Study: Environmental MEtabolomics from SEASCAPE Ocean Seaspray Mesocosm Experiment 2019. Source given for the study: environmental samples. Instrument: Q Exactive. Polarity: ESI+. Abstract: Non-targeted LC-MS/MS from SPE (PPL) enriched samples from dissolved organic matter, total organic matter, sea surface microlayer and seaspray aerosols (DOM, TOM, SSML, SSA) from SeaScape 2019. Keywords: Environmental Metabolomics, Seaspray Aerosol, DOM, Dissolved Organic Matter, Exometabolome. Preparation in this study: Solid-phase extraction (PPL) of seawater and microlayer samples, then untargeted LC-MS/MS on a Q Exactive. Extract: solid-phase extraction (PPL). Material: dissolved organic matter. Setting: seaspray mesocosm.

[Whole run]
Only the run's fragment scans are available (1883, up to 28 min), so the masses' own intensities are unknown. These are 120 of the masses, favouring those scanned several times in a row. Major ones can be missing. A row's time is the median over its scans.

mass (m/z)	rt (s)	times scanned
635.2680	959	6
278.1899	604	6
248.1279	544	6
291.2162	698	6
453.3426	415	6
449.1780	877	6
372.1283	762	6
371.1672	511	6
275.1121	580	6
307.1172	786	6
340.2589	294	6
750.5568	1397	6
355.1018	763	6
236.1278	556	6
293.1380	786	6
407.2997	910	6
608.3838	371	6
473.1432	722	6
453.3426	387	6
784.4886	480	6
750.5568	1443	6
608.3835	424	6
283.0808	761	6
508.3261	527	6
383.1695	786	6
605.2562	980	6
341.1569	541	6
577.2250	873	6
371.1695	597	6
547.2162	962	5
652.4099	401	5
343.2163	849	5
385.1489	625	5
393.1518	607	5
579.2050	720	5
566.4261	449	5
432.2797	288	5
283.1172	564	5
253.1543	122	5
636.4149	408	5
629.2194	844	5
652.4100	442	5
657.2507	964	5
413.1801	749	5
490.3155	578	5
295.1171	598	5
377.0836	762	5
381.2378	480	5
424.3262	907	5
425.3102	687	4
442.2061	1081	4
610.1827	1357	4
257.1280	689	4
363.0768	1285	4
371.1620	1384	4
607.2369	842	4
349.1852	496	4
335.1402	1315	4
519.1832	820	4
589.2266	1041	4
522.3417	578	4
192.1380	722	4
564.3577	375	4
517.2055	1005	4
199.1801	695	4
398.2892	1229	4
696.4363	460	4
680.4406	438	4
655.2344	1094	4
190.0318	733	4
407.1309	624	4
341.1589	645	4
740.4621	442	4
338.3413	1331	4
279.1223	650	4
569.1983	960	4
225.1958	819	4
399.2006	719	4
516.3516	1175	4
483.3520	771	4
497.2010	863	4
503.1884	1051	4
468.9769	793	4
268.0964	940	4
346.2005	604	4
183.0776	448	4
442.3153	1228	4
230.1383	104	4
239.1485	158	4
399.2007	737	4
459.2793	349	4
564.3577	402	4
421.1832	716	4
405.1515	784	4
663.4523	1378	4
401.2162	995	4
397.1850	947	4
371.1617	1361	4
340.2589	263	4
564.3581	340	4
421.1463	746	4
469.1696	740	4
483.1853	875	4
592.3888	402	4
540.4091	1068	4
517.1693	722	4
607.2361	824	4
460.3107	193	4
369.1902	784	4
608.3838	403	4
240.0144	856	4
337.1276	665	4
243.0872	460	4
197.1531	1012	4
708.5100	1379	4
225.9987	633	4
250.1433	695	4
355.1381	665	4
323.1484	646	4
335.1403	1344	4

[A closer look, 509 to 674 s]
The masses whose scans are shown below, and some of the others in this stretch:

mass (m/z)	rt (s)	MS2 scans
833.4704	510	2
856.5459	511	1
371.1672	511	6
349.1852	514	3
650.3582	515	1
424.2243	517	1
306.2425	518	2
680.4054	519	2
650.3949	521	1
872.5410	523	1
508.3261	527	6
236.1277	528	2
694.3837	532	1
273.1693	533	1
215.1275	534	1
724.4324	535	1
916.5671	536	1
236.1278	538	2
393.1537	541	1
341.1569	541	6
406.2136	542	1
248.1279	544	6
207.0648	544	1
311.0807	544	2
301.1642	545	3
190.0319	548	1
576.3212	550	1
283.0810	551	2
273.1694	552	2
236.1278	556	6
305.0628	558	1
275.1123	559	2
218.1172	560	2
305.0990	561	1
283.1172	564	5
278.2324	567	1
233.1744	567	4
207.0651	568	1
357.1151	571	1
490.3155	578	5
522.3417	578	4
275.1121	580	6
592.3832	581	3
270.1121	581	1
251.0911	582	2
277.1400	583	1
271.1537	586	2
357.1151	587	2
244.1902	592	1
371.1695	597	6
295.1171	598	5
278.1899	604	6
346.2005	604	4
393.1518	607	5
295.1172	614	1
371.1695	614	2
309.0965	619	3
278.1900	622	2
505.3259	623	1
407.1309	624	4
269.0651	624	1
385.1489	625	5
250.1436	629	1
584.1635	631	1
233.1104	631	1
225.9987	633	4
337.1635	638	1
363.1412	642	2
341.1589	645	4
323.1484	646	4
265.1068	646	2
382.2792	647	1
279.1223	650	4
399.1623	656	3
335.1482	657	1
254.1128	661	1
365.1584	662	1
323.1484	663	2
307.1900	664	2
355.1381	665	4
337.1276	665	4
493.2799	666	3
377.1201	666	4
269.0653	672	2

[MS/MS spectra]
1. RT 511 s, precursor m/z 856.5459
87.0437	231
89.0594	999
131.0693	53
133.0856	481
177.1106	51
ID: Tentative composition C38H82NO19+. Class: Organooxygen compounds.
Candidates for C38H78O19 [M+NH4]+, with the chance of each: CCC(CO)(COCCOCCOCCOCCOCCOCCOCCOCCO)COCCOCCOCCOCCOCCOCCOCCOCCO (in silico): 8%; OCCOCCOCCOCCOCCOCCOCCOCCOCCCCOCCOCCOCCOCCOCCOCCOCCOCCOCCO: 4%; none of these: 88%
Fragment ions: 87.0437 = C4H7O2+; 89.0594 = C4H9O2+; 131.0693 = C6H11O3+; 133.0856 = C6H13O3+

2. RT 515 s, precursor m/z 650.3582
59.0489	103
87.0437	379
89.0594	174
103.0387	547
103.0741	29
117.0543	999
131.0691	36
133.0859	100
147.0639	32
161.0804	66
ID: Likely COC(=O)COCCOCCOCCOCCOCCOCCOCCOCCOCCOCCOCCOCC(=O)O (C27H52O16, [M+NH4]+).
Candidates for C27H52O16 [M+NH4]+, with the chance of each: COC(=O)COCCOCCOCCOCCOCCOCCOCCOCCOCCOCCOCCOCC(=O)O: 71%; none of these: 29%
Fragment ions: 59.0489 = C3H7O+; 87.0437 = C4H7O2+; 89.0594 = C4H9O2+; 103.0387 = C4H7O3+; 117.0543 = C5H9O3+; 133.0859 = C6H13O3+; 161.0804 = C7H13O4+

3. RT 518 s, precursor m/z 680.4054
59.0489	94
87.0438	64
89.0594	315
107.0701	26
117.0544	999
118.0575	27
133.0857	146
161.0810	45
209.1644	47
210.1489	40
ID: [M+NH4]+ of C29H58O16; best candidate, uncertain: COC(=O)COCCOCCOCCOCCOCCOCCOCCOCCOCCOCCOCCOCCOCCO. Class: Carboxylic acids and derivatives.
Candidates for C29H58O16 [M+NH4]+, with the chance of each: COC(=O)COCCOCCOCCOCCOCCOCCOCCOCCOCCOCCOCCOCCOCCO: 68%; O=C(O)CCOCCOCCOCCOCCOCCOCCOCCOCCOCCOCCOCCOCCOCCO: 3%; none of these: 29%
Fragment ions: 59.0489 = C3H7O+; 87.0438 = C4H7O2+; 89.0594 = C4H9O2+; 117.0544 = C5H9O3+; 133.0857 = C6H13O3+; 161.0810 = C7H13O4+; 210.1489 = C12H20NO2+

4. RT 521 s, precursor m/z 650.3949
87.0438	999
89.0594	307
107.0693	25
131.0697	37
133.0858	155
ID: Likely CC(=O)OCCOCCOCCOCCOCCOCCOCCOCCOCCOCCOCCOCCOCCO (C28H56O15, [M+NH4]+). Class: Carboxylic acids and derivatives.
Candidates for C28H56O15 [M+NH4]+, with the chance of each: CC(=O)OCCOCCOCCOCCOCCOCCOCCOCCOCCOCCOCCOCCOCCO: 75%; none of these: 25%
Fragment ions: 87.0438 = C4H7O2+; 89.0594 = C4H9O2+; 133.0858 = C6H13O3+

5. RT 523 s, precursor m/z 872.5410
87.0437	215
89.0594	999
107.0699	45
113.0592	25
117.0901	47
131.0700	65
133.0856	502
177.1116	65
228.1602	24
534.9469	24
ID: Likely OCCOCCOCCOCCOCCOCCOCCOCCOCCOCCOCCOCCOCCOCCOCCOCCOCCOCCOCCO (C38H78O20, [M+NH4]+). Class: Organooxygen compounds.
Candidates for C38H78O20 [M+NH4]+, with the chance of each: OCCOCCOCCOCCOCCOCCOCCOCCOCCOCCOCCOCCOCCOCCOCCOCCOCCOCCOCCO: 73%; none of these: 27%
Fragment ions: 87.0437 = C4H7O2+; 89.0594 = C4H9O2+; 107.0699 = C4H11O3+; 117.0901 = C6H13O2+; 131.0700 = C6H11O3+; 133.0856 = C6H13O3+; 177.1116 = C8H17O4+

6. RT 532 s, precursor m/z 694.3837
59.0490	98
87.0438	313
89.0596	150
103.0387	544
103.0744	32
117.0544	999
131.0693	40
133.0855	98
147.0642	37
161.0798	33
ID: [M+NH4]+ of C29H56O17; best candidate, uncertain: COC(=O)COCCOCCOCCOCCOCCOCCOCCOCCOCCOCCOCCOCCOCC(=O)O. Class: Carboxylic acids and derivatives.
Candidates for C29H56O17 [M+NH4]+, with the chance of each: COC(=O)COCCOCCOCCOCCOCCOCCOCCOCCOCCOCCOCCOCCOCC(=O)O: 62%; none of these: 38%
Fragment ions: 59.0490 = C3H7O+; 87.0438 = C4H7O2+; 89.0596 = C4H9O2+; 103.0387 = C4H7O3+; 117.0544 = C5H9O3+; 131.0693 = C6H11O3+; 133.0855 = C6H13O3+

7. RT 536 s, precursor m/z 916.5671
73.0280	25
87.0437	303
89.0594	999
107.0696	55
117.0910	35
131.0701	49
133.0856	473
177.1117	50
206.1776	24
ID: Likely OCCOCCOCCOCCOCCOCCOCCOCCOCCOCCOCCOCCOCCOCCOCCOCCOCCOCCOCCOCCO (C40H82O21, [M+NH4]+). Class: Organooxygen compounds.
Candidates for C40H82O21 [M+NH4]+, with the chance of each: OCCOCCOCCOCCOCCOCCOCCOCCOCCOCCOCCOCCOCCOCCOCCOCCOCCOCCOCCOCCO: 76%; none of these: 24%
Fragment ions: 87.0437 = C4H7O2+; 89.0594 = C4H9O2+; 107.0696 = C4H11O3+; 131.0701 = C6H11O3+; 133.0856 = C6H13O3+; 177.1117 = C8H17O4+

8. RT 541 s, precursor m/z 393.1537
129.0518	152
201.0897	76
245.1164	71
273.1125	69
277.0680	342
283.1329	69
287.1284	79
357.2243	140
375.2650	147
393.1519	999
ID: Tentative composition C20H25O8+.

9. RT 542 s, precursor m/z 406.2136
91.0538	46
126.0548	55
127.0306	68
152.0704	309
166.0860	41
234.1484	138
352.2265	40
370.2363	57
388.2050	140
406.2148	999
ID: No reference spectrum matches. No formula scored well. Neutral losses: HCl to 370.2363. By mass alone: 166.0860 C9H12NO2+, 152.0704 C8H10NO2+, 126.0548 C6H8NO2+, 91.0538 C7H7+.

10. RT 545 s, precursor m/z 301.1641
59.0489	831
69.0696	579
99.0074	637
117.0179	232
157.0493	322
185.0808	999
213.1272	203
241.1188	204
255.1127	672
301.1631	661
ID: Tentative composition C15H25O6+. A better scan would help confirm this.
Fragment ions: 59.0489 = C3H7O+; 69.0696 = C5H9+; 99.0074 = C4H3O3+; 117.0179 = C4H5O4+; 157.0493 = C7H9O4+; 185.0808 = C9H13O4+; 301.1631 = C15H25O6+ (precursor)

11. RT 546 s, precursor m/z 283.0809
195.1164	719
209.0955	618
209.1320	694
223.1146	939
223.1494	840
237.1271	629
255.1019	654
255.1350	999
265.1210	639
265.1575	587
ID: The ion is C13H15O7+. A better scan would help confirm this.

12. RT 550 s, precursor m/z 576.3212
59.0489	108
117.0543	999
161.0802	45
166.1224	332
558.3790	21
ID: The ion is C24H50NO14+.
Fragment ions: 59.0489 = C3H7O+; 117.0543 = C5H9O3+; 161.0802 = C7H13O4+; 166.1224 = C10H16NO+

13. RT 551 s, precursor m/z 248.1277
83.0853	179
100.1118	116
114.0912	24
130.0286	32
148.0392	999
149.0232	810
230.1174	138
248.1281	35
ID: Likely 2-(cyclohexylcarbamoyl)benzoic acid, O=C(O)c1ccccc1C(=O)NC1CCCCC1 (C14H17NO3, [M+H]+).
Candidates for C14H17NO3 [M+H]+, with the chance of each: 2-(cyclohexylcarbamoyl)benzoic acid, O=C(O)c1ccccc1C(=O)NC1CCCCC1: 76%; none of these: 24%
Fragment ions: 83.0853 = C6H11+; 100.1118 = C6H14N+; 148.0392 = C8H6NO2+; 149.0232 = C8H5O3+ (loss of C6H13N); 230.1174 = C14H16NO2+ (loss of H2O); 248.1281 = C14H18NO3+ (precursor)

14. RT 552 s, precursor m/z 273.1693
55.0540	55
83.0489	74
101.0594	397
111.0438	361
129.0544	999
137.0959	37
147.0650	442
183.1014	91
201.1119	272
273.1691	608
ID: The ion is C14H25O5+.
Fragment ions: 55.0540 = C4H7+; 83.0489 = C5H7O+; 101.0594 = C5H9O2+; 111.0438 = C6H7O2+; 129.0544 = C6H9O3+; 147.0650 = C6H11O4+; 183.1014 = C10H15O3+ (loss of C4H10O2); 201.1119 = C10H17O4+ (loss of C4H8O); 273.1691 = C14H25O5+ (precursor)

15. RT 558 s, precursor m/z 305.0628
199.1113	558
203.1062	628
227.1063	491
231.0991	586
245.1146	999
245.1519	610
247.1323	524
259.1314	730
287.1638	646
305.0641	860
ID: Tentative composition C13H14NaO7+. Another ion of the same compound would help confirm this.

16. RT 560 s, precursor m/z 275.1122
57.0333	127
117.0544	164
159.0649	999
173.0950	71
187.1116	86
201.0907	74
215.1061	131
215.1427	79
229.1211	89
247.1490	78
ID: Tentative composition C12H19O7+.
Candidates for C12H18O7 [M+H]+, with the chance of each: 2,3-diacetyloxypropyl 4-oxopentanoate, CC(=O)CCC(=O)OCC(COC(C)=O)OC(C)=O: 9%; CC(=O)CCC(=O)OC(COC(C)=O)COC(C)=O (in silico): 8%; none of these: 83%
Fragment ions: 57.0333 = C3H5O+; 117.0544 = C5H9O3+; 159.0649 = C7H11O4+

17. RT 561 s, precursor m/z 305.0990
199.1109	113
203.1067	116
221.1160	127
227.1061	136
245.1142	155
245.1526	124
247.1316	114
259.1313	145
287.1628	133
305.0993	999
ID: Tentative composition C14H18NaO6+. A better scan would help confirm this.
Fragment ions: 203.1067 = C13H15O2+; 221.1160 = C13H17O3+ (loss of CHNaO3); 305.0993 = C14H18NaO6+ (precursor)

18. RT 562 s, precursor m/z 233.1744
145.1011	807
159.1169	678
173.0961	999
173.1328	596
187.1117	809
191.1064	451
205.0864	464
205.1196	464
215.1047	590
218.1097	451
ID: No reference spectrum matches. No formula scored well.

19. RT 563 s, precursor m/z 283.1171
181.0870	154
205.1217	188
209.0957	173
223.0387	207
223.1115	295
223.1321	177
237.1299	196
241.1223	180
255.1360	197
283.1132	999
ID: Tentative composition C14H19O6+. A better scan would help confirm this.

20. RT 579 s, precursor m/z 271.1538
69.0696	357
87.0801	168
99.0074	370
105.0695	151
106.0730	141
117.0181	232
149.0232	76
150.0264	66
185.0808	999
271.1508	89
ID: Tentative composition C14H23O5+.
Fragment ions: 69.0696 = C5H9+; 87.0801 = C5H11O+; 99.0074 = C4H3O3+; 105.0695 = C8H9+; 117.0181 = C4H5O4+; 149.0232 = C8H5O3+; 185.0808 = C9H13O4+ (loss of C5H10O); 271.1508 = C14H23O5+ (precursor)

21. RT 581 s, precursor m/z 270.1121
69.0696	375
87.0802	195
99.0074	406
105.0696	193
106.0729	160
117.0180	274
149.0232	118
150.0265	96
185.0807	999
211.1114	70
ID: The ion is C16H16NO3+. A better scan would help confirm this. Some main peaks are unassigned, so the spectrum may be mixed.

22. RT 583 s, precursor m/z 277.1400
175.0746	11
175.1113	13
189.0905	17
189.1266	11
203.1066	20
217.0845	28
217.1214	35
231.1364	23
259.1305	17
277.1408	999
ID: Tentative composition C14H22NaO4+. A better scan would help confirm this.
Fragment ions: 175.0746 = C11H11O2+; 175.1113 = C12H15O+; 189.0905 = C12H13O2+; 189.1266 = C13H17O+; 203.1066 = C13H15O2+; 217.1214 = C14H17O2+; 259.1305 = C14H20NaO3+ (loss of H2O); 277.1408 = C14H22NaO4+ (precursor)

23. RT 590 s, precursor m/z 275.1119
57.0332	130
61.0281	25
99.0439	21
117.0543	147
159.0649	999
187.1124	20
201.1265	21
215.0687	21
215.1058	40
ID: Tentative composition C12H19O7+.
Candidates for C12H18O7 [M+H]+, with the chance of each: 2,3-diacetyloxypropyl 4-oxopentanoate, CC(=O)CCC(=O)OCC(COC(C)=O)OC(C)=O: 9%; CC(=O)CCC(=O)OC(COC(C)=O)COC(C)=O (in silico): 8%; none of these: 83%
Fragment ions: 57.0332 = C3H5O+; 117.0543 = C5H9O3+; 159.0649 = C7H11O4+

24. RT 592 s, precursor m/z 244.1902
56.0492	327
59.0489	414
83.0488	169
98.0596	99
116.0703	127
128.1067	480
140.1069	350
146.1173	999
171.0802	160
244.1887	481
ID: [M+H]+ of C13H25NO3; best candidate, uncertain: CC(C)(O)CON1C(C)(C)CC(=O)CC1(C)C.
Candidates for C13H25NO3 [M+H]+, with the chance of each: CC(C)(O)CON1C(C)(C)CC(=O)CC1(C)C: 63%; CC(C)(O)CON1CCC(=O)C(C)(C)C1(C)C: 7%; none of these: 30%
Fragment ions: 56.0492 = C3H6N+; 59.0489 = C3H7O+; 83.0488 = C5H7O+; 98.0596 = C5H8NO+; 116.0703 = C5H10NO2+; 128.1067 = C7H14NO+; 140.1069 = C8H14NO+; 146.1173 = C7H16NO2+ (loss of C6H10O); 244.1887 = C13H26NO3+ (precursor)

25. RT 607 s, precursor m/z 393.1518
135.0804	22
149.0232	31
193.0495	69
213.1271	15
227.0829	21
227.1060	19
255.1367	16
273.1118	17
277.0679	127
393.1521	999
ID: Ion C18H26NaO8+, likely [M+Na]+ of C18H26O8; structure open. A better scan would help confirm this.
Fragment ions: 135.0804 = C9H11O+; 149.0232 = C8H5O3+; 193.0495 = C10H9O4+; 213.1271 = C15H17O+; 227.1060 = C15H15O2+; 255.1367 = C17H19O2+; 273.1118 = C16H17O4+; 277.0679 = C12H14NaO6+; 393.1521 = C18H26NaO8+ (precursor)

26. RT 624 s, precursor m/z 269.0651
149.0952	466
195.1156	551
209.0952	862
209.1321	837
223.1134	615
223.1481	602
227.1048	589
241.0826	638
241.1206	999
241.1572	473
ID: The ion is C12H13O7+. A better scan would help confirm this.

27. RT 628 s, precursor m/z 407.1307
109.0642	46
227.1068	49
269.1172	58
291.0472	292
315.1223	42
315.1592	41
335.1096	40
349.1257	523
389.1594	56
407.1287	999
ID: Tentative composition C18H24NaO9+.
Fragment ions: 109.0642 = C7H9O+; 227.1068 = C15H15O2+; 269.1172 = C17H17O3+; 291.0472 = C12H12NaO7+; 315.1223 = C18H19O5+; 335.1096 = C15H20NaO7+ (loss of C3H4O2); 349.1257 = C16H22NaO7+ (loss of C2H2O2); 407.1287 = C18H24NaO9+ (precursor)

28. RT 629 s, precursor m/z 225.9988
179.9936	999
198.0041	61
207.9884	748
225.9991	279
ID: Likely 2-(1,3-benzothiazol-2-ylsulfanyl)acetic acid, O=C(O)CSc1nc2ccccc2s1 (C9H7NO2S2, [M+H]+). Class: Benzothiazoles.
Candidates for C9H7NO2S2 [M+H]+, with the chance of each: 2-(1,3-benzothiazol-2-ylsulfanyl)acetic acid, O=C(O)CSc1nc2ccccc2s1: 79%; none of these: 21%
Fragment ions: 179.9936 = C8H6NS2+ (loss of CH2O2); 198.0041 = C8H8NOS2+ (loss of CO); 207.9884 = C9H6NOS2+ (loss of H2O); 225.9991 = C9H8NO2S2+ (precursor)

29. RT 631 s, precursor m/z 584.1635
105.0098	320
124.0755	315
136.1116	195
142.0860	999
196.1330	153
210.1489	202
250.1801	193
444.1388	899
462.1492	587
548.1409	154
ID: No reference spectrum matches. No formula scored well. Neutral losses: 2 H2O to 548.1409. By mass alone: 142.0860 C7H12NO2+, 136.1116 C9H14N+, 124.0755 C7H10NO+.

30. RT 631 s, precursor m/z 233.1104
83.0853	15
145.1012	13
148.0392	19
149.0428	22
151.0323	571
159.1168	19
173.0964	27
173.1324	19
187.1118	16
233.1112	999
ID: Tentatively N-Cyclohexyl-1,3-benzothiazol-2-amine, c1ccc2sc(NC3CCCCC3)nc2c1 or a related isomer (C13H16N2S, [M+H]+). A better scan would help confirm this.
Candidates for C13H16N2S [M+H]+, with the chance of each: N-Cyclohexyl-1,3-benzothiazol-2-amine, c1ccc2sc(NC3CCCCC3)nc2c1: 31%; 3-cyclohexyl-1H-benzimidazole-2-thione, S=c1[nH]c2ccccc2n1C1CCCCC1: 3%; none of these: 66%
Fragment ions: 151.0323 = C7H7N2S+ (loss of C6H10); 233.1112 = C13H17N2S+ (precursor)

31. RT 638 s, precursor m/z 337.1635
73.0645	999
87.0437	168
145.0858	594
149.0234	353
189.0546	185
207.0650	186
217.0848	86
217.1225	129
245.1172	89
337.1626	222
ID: Tentative composition C18H25O6+.
Fragment ions: 73.0645 = C4H9O+; 87.0437 = C4H7O2+; 145.0858 = C7H13O3+; 149.0234 = C8H5O3+; 189.0546 = C11H9O3+; 207.0650 = C11H11O4+; 217.0848 = C13H13O3+; 217.1225 = C14H17O2+; 245.1172 = C15H17O3+ (loss of C3H8O3); 337.1626 = C18H25O6+ (precursor)

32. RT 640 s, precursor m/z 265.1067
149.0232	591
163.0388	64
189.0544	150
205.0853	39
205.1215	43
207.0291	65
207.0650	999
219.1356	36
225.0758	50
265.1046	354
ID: The ion is C14H17O5+.
Fragment ions: 149.0232 = C8H5O3+; 163.0388 = C9H7O3+; 189.0544 = C11H9O3+ (loss of C3H8O2); 207.0291 = C10H7O5+ (loss of C4H10); 207.0650 = C11H11O4+ (loss of C3H6O); 225.0758 = C11H13O5+ (loss of C3H4); 265.1046 = C14H17O5+ (precursor)

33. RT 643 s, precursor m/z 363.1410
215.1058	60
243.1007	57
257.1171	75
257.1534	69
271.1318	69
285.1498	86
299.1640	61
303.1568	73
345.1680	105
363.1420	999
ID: Ion C17H24NaO7+, likely [M+Na]+ of C17H24O7; structure open. Class: Benzene and substituted derivatives. Another ion of the same compound would help confirm this.
Fragment ions: 215.1058 = C14H15O2+; 243.1007 = C15H15O3+; 257.1171 = C16H17O3+; 271.1318 = C17H19O3+; 363.1420 = C17H24NaO7+ (precursor)

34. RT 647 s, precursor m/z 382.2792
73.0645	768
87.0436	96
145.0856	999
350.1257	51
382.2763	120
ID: Ion C18H40NO7+, likely [M+NH4]+ of C18H36O7; structure open.
Fragment ions: 73.0645 = C4H9O+; 87.0436 = C4H7O2+; 145.0856 = C7H13O3+; 382.2763 = C18H40NO7+ (precursor)

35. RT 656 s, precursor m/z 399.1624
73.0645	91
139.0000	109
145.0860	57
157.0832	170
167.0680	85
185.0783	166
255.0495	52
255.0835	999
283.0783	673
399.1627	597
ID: Ion C17H28NaO9+, likely [M+Na]+ of C17H28O9; structure open.
Fragment ions: 73.0645 = C4H9O+; 139.0000 = C4H4NaO4+; 145.0860 = C7H13O3+; 157.0832 = C6H14NaO3+; 167.0680 = C7H12NaO3+; 185.0783 = C7H14NaO4+; 255.0835 = C10H16NaO6+; 283.0783 = C11H16NaO7+; 399.1627 = C17H28NaO9+ (precursor)

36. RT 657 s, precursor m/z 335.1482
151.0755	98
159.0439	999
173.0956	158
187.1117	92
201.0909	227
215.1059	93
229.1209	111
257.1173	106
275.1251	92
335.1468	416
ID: Ion C18H23O6+, likely [M+H]+ of C18H22O6; structure open.
Fragment ions: 151.0755 = C9H11O2+; 159.0439 = C10H7O2+; 173.0956 = C12H13O+; 187.1117 = C13H15O+; 201.0909 = C13H13O2+; 215.1059 = C14H15O2+; 229.1209 = C15H17O2+; 257.1173 = C16H17O3+ (loss of C2H6O3); 335.1468 = C18H23O6+ (precursor)

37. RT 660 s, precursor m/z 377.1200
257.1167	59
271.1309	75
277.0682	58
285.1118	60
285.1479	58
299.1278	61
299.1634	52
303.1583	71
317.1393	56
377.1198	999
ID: Ion C17H22NaO8+, likely [M+Na]+ of C17H22O8; structure open. A better scan would help confirm this.
Candidates for C17H22O8 [M+Na]+, with the chance of each: Fusarenon X, CC(=O)OC1C(O)C2OC3C=C(C)C(=O)C(O)C3(CO)C1(C)C21CO1: 15%; none of these: 85%
Fragment ions: 257.1167 = C16H17O3+; 277.0682 = C12H14NaO6+; 285.1118 = C17H17O4+; 377.1198 = C17H22NaO8+ (precursor)

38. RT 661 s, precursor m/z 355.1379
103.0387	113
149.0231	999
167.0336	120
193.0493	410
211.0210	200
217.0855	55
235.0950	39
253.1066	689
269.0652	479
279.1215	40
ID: Elutes with scan 37, and the two masses fit one molecule, C17H22O8, as [M+Na]+ there and [M+H]+ here. So this ion is probably C17H23O8+.
Fragment ions: 103.0387 = C4H7O3+; 149.0231 = C8H5O3+; 167.0336 = C8H7O4+; 193.0493 = C10H9O4+; 217.0855 = C13H13O3+; 253.1066 = C13H17O5+; 269.0652 = C12H13O7+ (loss of C5H10O); 279.1215 = C15H19O5+ (loss of C2H4O3)

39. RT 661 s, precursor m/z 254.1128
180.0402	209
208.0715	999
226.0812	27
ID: Ion C11H16N3O4+, likely [M+H]+ of C11H15N3O4; structure open.
Candidates for C11H15N3O4 [M+H]+, with the chance of each: diethyl 2-[(1H-pyrazol-5-ylamino)methylidene]propanedioate, CCOC(=O)C(=CNc1ccn[nH]1)C(=O)OCC: 6%; diethyl 2,6-diaminopyridine-3,5-dicarboxylate, CCOC(=O)c1cc(C(=O)OCC)c(N)nc1N: 5%; none of these: 89%
Fragment ions: 180.0402 = C7H6N3O3+ (loss of C4H10O); 208.0715 = C9H10N3O3+ (loss of C2H6O)

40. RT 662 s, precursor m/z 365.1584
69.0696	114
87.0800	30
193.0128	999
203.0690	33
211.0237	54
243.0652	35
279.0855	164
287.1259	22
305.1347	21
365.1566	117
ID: Tentative composition C19H25O7+.
Fragment ions: 69.0696 = C5H9+; 193.0128 = C9H5O5+; 211.0237 = C9H7O6+; 279.0855 = C14H15O6+ (loss of C5H10O); 365.1566 = C19H25O7+ (precursor)

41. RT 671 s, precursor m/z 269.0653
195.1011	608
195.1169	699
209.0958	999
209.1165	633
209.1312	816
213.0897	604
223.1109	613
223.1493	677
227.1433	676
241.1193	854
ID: Tentative composition C12H13O7+. A better scan would help confirm this.

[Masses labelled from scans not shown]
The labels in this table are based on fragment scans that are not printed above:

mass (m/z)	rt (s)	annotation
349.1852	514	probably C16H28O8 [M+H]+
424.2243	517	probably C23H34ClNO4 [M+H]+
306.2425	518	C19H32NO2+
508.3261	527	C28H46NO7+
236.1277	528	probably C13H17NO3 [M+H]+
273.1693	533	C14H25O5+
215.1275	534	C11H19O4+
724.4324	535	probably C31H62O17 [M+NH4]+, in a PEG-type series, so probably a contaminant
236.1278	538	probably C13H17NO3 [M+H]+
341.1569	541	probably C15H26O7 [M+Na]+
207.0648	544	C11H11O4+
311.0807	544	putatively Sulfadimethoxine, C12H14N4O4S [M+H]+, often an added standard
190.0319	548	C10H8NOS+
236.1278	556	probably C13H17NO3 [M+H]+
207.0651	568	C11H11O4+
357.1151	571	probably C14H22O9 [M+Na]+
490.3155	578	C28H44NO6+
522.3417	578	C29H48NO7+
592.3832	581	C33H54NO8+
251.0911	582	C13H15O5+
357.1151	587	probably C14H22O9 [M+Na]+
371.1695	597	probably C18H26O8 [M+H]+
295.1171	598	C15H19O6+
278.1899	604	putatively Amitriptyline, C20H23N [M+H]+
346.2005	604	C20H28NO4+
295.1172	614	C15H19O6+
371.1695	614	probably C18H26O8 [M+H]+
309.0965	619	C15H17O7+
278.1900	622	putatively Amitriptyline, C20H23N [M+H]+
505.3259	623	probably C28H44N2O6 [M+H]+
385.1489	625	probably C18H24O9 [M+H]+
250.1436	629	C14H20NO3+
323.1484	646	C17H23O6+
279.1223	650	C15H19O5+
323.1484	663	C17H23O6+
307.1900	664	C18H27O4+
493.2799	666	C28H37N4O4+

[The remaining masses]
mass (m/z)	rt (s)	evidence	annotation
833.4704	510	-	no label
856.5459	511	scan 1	tentatively C38H82NO19+, in a PEG-type series, so probably a contaminant
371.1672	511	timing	probably [M+Na]+ of the molecule that gives 349.1852 (C16H28O8)
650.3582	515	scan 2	likely COC(=O)COCCOCCOCCOCCOCCOCCOCCOCCOCCOCCOCCOCC(=O)O, C27H52O16 [M+NH4]+, usually a lab contaminant
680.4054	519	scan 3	tentatively COC(=O)COCCOCCOCCOCCOCCOCCOCCOCCOCCOCCOCCOCCOCCO, C29H58O16 [M+NH4]+, usually a lab contaminant
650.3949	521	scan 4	likely CC(=O)OCCOCCOCCOCCOCCOCCOCCOCCOCCOCCOCCOCCOCCO, C28H56O15 [M+NH4]+, usually a lab contaminant
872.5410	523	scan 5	likely OCCOCCOCCOCCOCCOCCOCCOCCOCCOCCOCCOCCOCCOCCOCCOCCOCCOCCOCCO, C38H78O20 [M+NH4]+, usually a lab contaminant
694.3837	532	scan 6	tentatively COC(=O)COCCOCCOCCOCCOCCOCCOCCOCCOCCOCCOCCOCCOCC(=O)O, C29H56O17 [M+NH4]+, usually a lab contaminant
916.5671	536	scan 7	likely OCCOCCOCCOCCOCCOCCOCCOCCOCCOCCOCCOCCOCCOCCOCCOCCOCCOCCOCCOCCO, C40H82O21 [M+NH4]+, usually a lab contaminant
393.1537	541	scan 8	tentatively C20H25O8+
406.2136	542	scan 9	no label
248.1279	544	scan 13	likely 2-(cyclohexylcarbamoyl)benzoic acid, C14H17NO3 [M+H]+
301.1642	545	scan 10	tentatively C15H25O6+
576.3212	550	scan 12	C24H50NO14+
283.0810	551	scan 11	probably C13H15O7+
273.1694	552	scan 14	C14H25O5+
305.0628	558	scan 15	tentatively C13H14NaO7+
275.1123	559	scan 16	tentatively C12H19O7+
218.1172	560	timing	probably [M+H-H2O]+ of the molecule that gives 236.1278 (C13H17NO3)
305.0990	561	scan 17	tentatively C14H18NaO6+
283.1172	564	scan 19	tentatively C14H19O6+
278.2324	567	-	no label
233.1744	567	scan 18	no label
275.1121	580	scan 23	tentatively C12H19O7+
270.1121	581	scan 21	probably C16H16NO3+ (the spectrum may be mixed)
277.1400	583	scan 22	tentatively C14H22NaO4+
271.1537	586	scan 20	tentatively C14H23O5+
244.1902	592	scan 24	tentatively CC(C)(O)CON1C(C)(C)CC(=O)CC1(C)C, C13H25NO3 [M+H]+, usually a lab contaminant
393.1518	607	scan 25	probably C18H26O8 [M+Na]+
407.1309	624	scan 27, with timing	probably [M+Na]+ of the molecule that gives 385.1489 (C18H24O9)
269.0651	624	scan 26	probably C12H13O7+
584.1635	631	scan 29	no label
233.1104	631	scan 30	tentatively N-Cyclohexyl-1,3-benzothiazol-2-amine or an isomer, C13H16N2S [M+H]+, usually a lab contaminant
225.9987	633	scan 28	likely 2-(1,3-benzothiazol-2-ylsulfanyl)acetic acid, C9H7NO2S2 [M+H]+, usually a lab contaminant
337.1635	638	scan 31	tentatively C18H25O6+
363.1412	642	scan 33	probably C17H24O7 [M+Na]+
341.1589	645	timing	probably [M+H]+ of the molecule that gives 363.1412 (C17H24O7)
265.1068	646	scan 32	C14H17O5+
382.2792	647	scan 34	probably C18H36O7 [M+NH4]+
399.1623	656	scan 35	probably C17H28O9 [M+Na]+
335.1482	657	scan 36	probably C18H22O6 [M+H]+
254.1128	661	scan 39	probably C11H15N3O4 [M+H]+
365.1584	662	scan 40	tentatively C19H25O7+
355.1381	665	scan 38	probably C17H22O8 [M+H]+
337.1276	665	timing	probably [M+H-H2O]+ of the molecule that gives 355.1381 (C17H22O8)
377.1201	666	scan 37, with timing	probably [M+Na]+ of the molecule that gives 355.1381 (C17H22O8)
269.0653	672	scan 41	tentatively C12H13O7+

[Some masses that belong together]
- At 514 s, 2 masses probably come from one molecule, C16H28O8: 349.1852 [M+H]+ and 371.1672 [M+Na]+.
- At 556 s, 2 masses probably come from one molecule, C13H17NO3: 236.1278 [M+H]+ and 218.1172 [M+H-H2O]+.
- At 625 s, 2 masses probably come from one molecule, C18H24O9: 385.1489 [M+H]+ and 407.1309 [M+Na]+.
- At 642 s, 2 masses probably come from one molecule, C17H24O7: 363.1412 [M+Na]+ and 341.1589 [M+H]+.
- At 665 s, 3 masses probably come from one molecule, C17H22O8: 355.1381 [M+H]+, 377.1201 [M+Na]+ and 337.1276 [M+H-H2O]+.